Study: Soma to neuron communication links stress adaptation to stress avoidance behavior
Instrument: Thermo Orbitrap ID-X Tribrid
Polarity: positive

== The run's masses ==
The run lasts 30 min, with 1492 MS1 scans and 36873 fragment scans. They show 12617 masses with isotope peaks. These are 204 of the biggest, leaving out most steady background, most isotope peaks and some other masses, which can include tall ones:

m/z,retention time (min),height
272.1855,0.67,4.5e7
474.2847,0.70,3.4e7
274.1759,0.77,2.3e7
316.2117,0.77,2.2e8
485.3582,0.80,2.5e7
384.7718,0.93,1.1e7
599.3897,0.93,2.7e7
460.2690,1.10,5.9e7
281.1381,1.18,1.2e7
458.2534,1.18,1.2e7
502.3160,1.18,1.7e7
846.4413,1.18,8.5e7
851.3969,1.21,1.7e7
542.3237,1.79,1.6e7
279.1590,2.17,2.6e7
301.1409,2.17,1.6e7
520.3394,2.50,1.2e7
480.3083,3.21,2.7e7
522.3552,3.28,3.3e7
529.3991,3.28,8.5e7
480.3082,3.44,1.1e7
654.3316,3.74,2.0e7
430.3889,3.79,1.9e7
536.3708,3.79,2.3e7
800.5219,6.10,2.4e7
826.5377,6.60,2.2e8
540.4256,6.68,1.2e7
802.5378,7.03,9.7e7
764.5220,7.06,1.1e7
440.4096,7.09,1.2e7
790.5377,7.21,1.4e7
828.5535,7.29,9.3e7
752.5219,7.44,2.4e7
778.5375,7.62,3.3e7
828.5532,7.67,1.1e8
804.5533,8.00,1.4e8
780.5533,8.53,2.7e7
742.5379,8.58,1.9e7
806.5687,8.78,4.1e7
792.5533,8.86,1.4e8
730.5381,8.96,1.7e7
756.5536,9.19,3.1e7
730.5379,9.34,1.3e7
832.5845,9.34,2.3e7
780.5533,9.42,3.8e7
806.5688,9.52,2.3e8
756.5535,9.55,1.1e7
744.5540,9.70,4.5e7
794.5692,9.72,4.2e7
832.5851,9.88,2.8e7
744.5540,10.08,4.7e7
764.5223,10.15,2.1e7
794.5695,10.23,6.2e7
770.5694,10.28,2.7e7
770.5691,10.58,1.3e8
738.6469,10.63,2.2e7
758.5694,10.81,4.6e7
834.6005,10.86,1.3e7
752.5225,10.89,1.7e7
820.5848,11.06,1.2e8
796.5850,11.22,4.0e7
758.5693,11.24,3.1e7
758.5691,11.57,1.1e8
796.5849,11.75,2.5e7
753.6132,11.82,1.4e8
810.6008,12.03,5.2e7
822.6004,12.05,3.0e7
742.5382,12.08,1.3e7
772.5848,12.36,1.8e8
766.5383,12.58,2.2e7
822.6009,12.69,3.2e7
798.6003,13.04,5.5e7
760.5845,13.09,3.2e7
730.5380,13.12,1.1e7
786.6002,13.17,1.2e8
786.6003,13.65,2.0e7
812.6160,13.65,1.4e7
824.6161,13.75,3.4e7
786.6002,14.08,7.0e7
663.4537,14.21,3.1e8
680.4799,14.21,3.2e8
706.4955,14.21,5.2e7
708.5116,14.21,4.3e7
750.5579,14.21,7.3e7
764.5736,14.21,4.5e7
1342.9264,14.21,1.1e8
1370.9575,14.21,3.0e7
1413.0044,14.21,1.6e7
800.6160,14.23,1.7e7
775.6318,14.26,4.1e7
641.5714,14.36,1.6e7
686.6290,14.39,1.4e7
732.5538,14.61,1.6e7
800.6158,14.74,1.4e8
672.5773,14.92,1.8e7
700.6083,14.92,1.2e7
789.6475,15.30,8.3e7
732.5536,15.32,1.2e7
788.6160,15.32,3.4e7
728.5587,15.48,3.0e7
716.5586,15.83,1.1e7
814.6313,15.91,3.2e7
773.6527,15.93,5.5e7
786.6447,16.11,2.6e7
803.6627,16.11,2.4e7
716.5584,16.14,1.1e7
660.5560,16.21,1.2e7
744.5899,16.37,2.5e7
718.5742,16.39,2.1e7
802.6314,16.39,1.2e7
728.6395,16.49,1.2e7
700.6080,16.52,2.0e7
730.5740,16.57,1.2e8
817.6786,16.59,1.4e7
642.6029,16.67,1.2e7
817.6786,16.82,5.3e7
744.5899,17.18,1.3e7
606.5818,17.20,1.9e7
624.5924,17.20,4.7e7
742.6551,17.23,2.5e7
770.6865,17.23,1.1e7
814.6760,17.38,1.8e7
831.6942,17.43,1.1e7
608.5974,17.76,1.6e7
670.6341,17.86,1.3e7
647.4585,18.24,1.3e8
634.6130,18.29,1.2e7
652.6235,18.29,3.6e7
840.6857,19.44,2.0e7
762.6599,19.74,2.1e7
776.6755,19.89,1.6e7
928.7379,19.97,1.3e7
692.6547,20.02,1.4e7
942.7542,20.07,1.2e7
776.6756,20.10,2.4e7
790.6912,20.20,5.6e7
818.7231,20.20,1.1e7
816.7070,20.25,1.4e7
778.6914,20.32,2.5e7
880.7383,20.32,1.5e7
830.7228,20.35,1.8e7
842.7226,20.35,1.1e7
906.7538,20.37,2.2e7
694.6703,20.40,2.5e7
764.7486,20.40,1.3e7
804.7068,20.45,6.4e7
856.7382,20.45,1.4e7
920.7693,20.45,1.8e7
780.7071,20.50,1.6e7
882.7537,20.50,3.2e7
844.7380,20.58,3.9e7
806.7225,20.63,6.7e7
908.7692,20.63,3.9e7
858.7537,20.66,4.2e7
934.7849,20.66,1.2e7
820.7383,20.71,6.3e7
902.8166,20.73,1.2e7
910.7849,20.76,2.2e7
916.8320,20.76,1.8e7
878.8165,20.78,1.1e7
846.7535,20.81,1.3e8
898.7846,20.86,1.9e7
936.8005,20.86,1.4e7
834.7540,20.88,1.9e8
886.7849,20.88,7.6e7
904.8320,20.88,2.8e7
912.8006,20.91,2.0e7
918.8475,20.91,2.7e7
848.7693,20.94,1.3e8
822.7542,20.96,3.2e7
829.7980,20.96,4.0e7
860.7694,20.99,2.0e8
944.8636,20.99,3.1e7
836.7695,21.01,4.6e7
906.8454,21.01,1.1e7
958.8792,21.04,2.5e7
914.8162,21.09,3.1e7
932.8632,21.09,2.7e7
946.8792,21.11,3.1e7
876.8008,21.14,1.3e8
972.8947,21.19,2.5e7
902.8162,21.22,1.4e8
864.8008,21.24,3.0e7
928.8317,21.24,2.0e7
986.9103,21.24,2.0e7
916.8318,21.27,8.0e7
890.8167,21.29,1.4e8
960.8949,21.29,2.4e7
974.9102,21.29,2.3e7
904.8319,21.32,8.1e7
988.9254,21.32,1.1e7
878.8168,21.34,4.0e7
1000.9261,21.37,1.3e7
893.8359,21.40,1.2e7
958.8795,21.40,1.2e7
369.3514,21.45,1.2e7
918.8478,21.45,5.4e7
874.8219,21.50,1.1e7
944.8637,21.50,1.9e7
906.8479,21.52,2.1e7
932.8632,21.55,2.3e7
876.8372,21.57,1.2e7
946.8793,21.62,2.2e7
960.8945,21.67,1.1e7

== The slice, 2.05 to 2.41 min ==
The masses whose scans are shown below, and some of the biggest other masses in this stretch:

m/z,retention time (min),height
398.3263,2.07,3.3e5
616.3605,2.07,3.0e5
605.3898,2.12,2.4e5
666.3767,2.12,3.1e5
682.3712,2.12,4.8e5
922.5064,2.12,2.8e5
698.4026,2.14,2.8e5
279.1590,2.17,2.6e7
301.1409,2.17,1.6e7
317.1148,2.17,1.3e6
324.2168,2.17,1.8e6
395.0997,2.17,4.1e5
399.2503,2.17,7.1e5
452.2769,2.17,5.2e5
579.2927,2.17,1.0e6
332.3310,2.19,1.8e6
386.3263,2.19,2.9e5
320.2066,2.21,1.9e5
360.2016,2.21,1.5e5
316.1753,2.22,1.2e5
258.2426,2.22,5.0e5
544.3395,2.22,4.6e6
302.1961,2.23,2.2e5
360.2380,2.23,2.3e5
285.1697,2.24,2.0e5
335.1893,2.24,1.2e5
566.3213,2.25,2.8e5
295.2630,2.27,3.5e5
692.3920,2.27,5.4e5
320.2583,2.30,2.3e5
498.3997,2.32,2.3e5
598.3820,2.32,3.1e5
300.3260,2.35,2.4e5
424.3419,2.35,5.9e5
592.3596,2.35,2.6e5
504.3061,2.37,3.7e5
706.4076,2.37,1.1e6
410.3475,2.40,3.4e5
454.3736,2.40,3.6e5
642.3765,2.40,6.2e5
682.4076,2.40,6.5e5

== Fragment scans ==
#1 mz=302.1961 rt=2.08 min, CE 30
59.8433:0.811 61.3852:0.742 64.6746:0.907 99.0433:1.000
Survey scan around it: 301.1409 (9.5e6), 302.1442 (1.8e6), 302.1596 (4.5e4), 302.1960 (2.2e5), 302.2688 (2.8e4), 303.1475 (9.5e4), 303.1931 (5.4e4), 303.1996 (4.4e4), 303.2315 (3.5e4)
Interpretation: Ion formula C15H28NO5+; adduct and structure open. This scan alone may not settle the call. The spectrum may be mixed.

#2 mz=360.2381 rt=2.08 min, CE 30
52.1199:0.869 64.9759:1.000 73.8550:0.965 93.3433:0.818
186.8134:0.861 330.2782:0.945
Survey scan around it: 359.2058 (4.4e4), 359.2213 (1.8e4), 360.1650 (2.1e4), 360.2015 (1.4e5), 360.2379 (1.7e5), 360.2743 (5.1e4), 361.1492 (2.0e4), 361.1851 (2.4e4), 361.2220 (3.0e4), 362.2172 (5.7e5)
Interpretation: Best ion formula, uncertain: C18H34NO6+. This scan alone may not settle the call. Much of the strong signal is not assigned to this ion. The spectrum may be mixed.

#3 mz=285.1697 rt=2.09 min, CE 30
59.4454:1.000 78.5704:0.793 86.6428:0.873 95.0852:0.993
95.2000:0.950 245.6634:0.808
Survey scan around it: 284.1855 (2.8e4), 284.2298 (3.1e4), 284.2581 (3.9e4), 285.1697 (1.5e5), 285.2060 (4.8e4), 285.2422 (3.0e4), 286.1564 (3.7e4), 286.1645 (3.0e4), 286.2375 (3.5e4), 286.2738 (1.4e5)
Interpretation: Best ion formula, uncertain: C15H25O5+. Another ion of the same compound would help confirm this. Much of the strong signal is not assigned to this ion. The spectrum may be mixed.

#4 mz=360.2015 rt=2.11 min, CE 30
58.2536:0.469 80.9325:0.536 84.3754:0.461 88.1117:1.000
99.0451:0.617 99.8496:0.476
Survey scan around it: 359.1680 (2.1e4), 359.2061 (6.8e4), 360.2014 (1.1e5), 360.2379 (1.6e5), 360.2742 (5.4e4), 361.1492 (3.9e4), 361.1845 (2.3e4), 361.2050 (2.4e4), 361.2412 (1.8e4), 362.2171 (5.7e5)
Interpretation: Best ion formula, uncertain: C17H30NO7+. This scan alone may not settle the call. Much of the strong signal is not assigned to this ion. The spectrum may be mixed.

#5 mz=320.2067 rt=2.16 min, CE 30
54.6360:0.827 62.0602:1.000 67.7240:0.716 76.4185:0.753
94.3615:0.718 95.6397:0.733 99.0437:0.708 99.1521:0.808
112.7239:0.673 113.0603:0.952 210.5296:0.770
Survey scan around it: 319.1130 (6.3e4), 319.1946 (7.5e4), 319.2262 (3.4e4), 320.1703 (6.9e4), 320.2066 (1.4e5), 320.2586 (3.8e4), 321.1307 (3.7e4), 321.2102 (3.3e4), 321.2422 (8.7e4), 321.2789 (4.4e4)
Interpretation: Ion formula C15H30NO6+; adduct and structure open. Much of the strong signal is not assigned to this ion.

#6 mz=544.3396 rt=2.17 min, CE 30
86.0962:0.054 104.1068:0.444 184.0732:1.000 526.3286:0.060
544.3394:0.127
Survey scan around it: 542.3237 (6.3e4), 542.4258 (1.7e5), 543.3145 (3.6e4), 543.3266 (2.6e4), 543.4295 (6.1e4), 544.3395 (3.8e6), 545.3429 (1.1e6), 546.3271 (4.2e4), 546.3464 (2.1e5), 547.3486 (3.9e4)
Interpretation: [M+H]+ of LPC 20:4, C28H50NO7P (rule-based lipid annotation).
Assigned peaks: 86.0962 = C5H12N+; 104.1068 = C5H14NO+; 184.0732 = C5H15NO4P+; 526.3286 = C28H49NO6P+; 544.3394 = C28H51NO7P+ (precursor)

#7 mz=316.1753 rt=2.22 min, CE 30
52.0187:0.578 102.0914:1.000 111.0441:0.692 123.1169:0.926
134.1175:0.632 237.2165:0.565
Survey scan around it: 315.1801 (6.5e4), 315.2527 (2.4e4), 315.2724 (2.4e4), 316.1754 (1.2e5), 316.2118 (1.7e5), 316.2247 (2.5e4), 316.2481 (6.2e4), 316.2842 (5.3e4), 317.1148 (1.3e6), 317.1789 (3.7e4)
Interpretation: Best ion formula, uncertain: C15H26NO6+. (p = 0.52) The spectrum may be mixed.
Assigned peaks: 52.0187 = C3H2N+; 102.0914 = C5H12NO+; 111.0441 = C6H7O2+; 123.1169 = C9H15+; 134.1175 = C6H16NO2+

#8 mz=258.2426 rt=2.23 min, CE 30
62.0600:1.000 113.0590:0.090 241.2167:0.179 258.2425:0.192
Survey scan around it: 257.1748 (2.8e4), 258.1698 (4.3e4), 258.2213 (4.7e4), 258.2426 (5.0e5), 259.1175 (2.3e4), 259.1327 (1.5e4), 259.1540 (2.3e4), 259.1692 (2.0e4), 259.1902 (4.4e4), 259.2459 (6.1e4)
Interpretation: Ion C15H32NO2+, likely [M+H]+ of C15H31NO2; structure open. (p = 0.98). Class: Organonitrogen compounds.
Chance of each structure for C15H31NO2 [M+H]+: NAE 13:0, CCCCCCCCCCCCC(=O)NCCO: 0.50; 2-aminoethyl tridecanoate, CCCCCCCCCCCCC(=O)OCCN: 0.03; other: 0.47
Assigned peaks: 62.0600 = C2H8NO+; 113.0590 = C6H9O2+; 241.2167 = C15H29O2+; 258.2425 = C15H32NO2+ (precursor)

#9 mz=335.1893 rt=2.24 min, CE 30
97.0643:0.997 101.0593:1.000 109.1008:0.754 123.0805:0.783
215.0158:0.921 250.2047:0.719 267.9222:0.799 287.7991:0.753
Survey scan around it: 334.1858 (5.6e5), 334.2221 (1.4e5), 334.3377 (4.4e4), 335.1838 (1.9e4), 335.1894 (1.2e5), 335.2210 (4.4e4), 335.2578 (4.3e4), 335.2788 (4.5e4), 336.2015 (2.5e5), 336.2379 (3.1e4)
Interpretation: Ion C15H28NO7+, likely [M+NH4]+ of C15H24O7; structure open. What was isolated is the M+1 isotope of that ion. (p = 0.75) The spectrum may be mixed.

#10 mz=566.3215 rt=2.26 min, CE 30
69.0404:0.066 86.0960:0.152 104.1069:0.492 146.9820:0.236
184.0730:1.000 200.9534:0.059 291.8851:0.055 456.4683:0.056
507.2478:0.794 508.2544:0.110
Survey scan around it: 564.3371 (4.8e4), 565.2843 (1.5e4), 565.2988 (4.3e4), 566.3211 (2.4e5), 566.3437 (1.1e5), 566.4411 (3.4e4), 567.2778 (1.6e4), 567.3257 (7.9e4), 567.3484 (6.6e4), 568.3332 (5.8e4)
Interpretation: Elutes with scan 6, and together they fit one molecule, C28H50NO7P, as [M+H]+ there and [M+Na]+ here. The ion is then C28H50NNaO7P+.
Assigned peaks: 86.0960 = C5H12N+; 104.1069 = C5H14NO+; 146.9820 = C2H5NaO4P+; 507.2478 = C25H41NaO7P+; 508.2544 = C25H42NaO7P+•

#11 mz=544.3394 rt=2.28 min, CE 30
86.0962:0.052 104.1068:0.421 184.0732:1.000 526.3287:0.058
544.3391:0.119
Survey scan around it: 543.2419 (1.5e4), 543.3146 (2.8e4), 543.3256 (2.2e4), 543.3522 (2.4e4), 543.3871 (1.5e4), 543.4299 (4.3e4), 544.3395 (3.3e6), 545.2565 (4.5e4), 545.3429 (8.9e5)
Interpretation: LPC 20:4, C28H50NO7P, [M+H]+; lysophosphatidylcholine by its class-specific fragments.
Assigned peaks: 86.0962 = C5H12N+; 104.1068 = C5H14NO+; 184.0732 = C5H15NO4P+; 526.3287 = C28H49NO6P+; 544.3391 = C28H51NO7P+ (precursor)

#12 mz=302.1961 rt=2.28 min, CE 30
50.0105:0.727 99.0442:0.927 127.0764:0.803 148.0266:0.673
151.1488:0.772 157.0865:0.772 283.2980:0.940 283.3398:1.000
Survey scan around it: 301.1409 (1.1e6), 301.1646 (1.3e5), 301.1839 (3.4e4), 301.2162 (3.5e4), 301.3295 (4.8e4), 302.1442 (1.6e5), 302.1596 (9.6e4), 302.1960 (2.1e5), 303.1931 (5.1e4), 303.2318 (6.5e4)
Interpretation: Best ion formula, uncertain: C15H28NO5+. This scan alone may not settle the call. The spectrum may be mixed.

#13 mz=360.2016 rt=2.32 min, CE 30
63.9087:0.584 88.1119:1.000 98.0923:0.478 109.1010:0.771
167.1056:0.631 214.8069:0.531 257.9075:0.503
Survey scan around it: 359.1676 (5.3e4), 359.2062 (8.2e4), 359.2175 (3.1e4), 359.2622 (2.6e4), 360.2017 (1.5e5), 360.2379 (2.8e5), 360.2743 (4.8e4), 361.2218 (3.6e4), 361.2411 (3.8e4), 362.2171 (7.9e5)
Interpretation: Best ion formula, uncertain: C17H30NO7+. (p = 0.51) The spectrum may be mixed.
Chance of each structure for C17H29NO7 [M+H]+: C=C(C)C(=O)OCCNC(=O)OC(C)CC(CC(O)CC)OC(C)=O: 0.12; other: 0.88
Assigned peaks: 88.1119 = C5H14N+; 109.1010 = C8H13+; 167.1056 = C10H15O2+

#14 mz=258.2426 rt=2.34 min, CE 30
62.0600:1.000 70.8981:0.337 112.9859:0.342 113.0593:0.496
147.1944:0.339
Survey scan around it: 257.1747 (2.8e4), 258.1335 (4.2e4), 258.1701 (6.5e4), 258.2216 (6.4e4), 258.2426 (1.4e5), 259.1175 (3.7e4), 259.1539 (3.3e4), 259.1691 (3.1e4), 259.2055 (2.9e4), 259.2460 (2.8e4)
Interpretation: Ion formula C15H32NO2+; adduct and structure open. (p = 0.95).
Chance of each structure for C15H31NO2 [M+H]+: NAE 13:0, CCCCCCCCCCCCC(=O)NCCO: 0.16; other: 0.84
Assigned peaks: 62.0600 = C2H8NO+; 113.0593 = C6H9O2+

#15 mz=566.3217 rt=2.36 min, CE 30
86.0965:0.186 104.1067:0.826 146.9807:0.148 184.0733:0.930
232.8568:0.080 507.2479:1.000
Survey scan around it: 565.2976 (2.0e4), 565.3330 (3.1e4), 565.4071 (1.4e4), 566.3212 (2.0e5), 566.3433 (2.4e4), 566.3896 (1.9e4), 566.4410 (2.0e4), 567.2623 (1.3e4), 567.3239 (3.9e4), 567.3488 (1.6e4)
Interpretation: Appears at about the same time as scan 6, and the two masses fit one molecule, C28H50NO7P, as [M+H]+ there and [M+Na]+ here. That would make the ion C28H50NNaO7P+.
Assigned peaks: 86.0965 = C5H12N+; 104.1067 = C5H14NO+; 146.9807 = C2H5NaO4P+; 507.2479 = C25H41NaO7P+

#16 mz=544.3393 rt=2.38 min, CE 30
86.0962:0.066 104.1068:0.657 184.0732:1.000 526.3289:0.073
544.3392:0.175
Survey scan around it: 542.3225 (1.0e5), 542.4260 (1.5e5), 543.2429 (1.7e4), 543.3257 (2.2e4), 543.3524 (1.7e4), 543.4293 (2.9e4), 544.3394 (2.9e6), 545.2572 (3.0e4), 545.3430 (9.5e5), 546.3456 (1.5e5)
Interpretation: Lipid: LPC 20:4 (C28H50NO7P, [M+H]+). Double-bond position and branching are not determined.
Assigned peaks: 86.0962 = C5H12N+; 104.1068 = C5H14NO+; 184.0732 = C5H15NO4P+; 526.3289 = C28H49NO6P+; 544.3392 = C28H51NO7P+ (precursor)

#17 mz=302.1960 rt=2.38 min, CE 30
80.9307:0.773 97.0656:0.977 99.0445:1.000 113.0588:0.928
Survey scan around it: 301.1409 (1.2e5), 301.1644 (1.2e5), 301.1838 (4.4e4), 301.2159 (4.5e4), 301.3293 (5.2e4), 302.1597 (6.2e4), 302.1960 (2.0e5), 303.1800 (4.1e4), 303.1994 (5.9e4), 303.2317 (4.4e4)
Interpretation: Ion formula C15H28NO5+; adduct and structure open. (p = 0.91).
Assigned peaks: 97.0656 = C6H9O+; 99.0445 = C5H7O2+; 113.0588 = C6H9O2+

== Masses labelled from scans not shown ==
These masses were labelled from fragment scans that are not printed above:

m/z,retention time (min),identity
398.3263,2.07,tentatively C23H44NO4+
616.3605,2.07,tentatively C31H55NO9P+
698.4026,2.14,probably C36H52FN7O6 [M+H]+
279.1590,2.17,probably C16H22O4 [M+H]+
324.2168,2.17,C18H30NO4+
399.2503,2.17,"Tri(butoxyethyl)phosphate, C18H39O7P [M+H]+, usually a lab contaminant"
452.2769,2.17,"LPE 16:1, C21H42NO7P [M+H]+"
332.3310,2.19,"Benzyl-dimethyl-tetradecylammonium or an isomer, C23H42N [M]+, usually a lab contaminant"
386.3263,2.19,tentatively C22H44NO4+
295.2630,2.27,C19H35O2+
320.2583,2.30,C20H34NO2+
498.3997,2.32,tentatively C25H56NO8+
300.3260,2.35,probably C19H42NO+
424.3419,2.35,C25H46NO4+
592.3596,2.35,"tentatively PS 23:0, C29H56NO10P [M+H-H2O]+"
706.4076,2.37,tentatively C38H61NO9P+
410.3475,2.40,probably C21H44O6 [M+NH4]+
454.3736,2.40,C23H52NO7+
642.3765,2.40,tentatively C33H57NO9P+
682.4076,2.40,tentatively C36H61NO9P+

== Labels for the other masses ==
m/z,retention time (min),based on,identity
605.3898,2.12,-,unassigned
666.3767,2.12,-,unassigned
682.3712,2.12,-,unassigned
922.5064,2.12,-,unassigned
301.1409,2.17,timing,probably [M+Na]+ of the molecule that gives 279.1590 (C16H22O4)
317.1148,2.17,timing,probably [M+K]+ of the molecule that gives 279.1590 (C16H22O4)
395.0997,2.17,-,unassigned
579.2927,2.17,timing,probably [2M+Na]+ of the molecule that gives 279.1590 (C16H22O4)
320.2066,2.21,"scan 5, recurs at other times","probably C15H30NO6+ (the spectrum may be mixed) (perhaps background, or a peak's tail)"
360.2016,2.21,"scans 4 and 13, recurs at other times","tentatively C17H30NO7+ (the spectrum may be mixed) (perhaps background, or a peak's tail)"
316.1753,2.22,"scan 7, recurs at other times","tentatively C15H26NO6+ (the spectrum may be mixed) (perhaps background, or a peak's tail)"
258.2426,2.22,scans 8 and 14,probably C15H31NO2 [M+H]+
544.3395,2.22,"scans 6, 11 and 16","LPC 20:4, C28H50NO7P [M+H]+"
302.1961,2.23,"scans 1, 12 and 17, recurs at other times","probably C15H28NO5+ (the spectrum may be mixed) (perhaps background, or a peak's tail)"
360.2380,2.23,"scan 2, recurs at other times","tentatively C18H34NO6+ (the spectrum may be mixed) (perhaps background, or a peak's tail)"
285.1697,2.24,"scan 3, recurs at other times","tentatively C15H25O5+ (the spectrum may be mixed) (perhaps background, or a peak's tail)"
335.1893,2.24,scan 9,perhaps an isotope peak of C15H28NO7+
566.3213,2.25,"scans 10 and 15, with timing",probably [M+Na]+ of the molecule that gives 544.3395 (LPC 20:4)
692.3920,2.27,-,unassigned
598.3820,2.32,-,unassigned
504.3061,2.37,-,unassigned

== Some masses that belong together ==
- At 2.17 min, 4 masses probably come from one molecule, C16H22O4: 279.1590 [M+H]+, 301.1409 [M+Na]+, 317.1148 [M+K]+ and 579.2927 [2M+Na]+.
- At 2.22 min, 2 masses probably come from one molecule, LPC 20:4 (C28H50NO7P): 544.3395 [M+H]+ and 566.3213 [M+Na]+.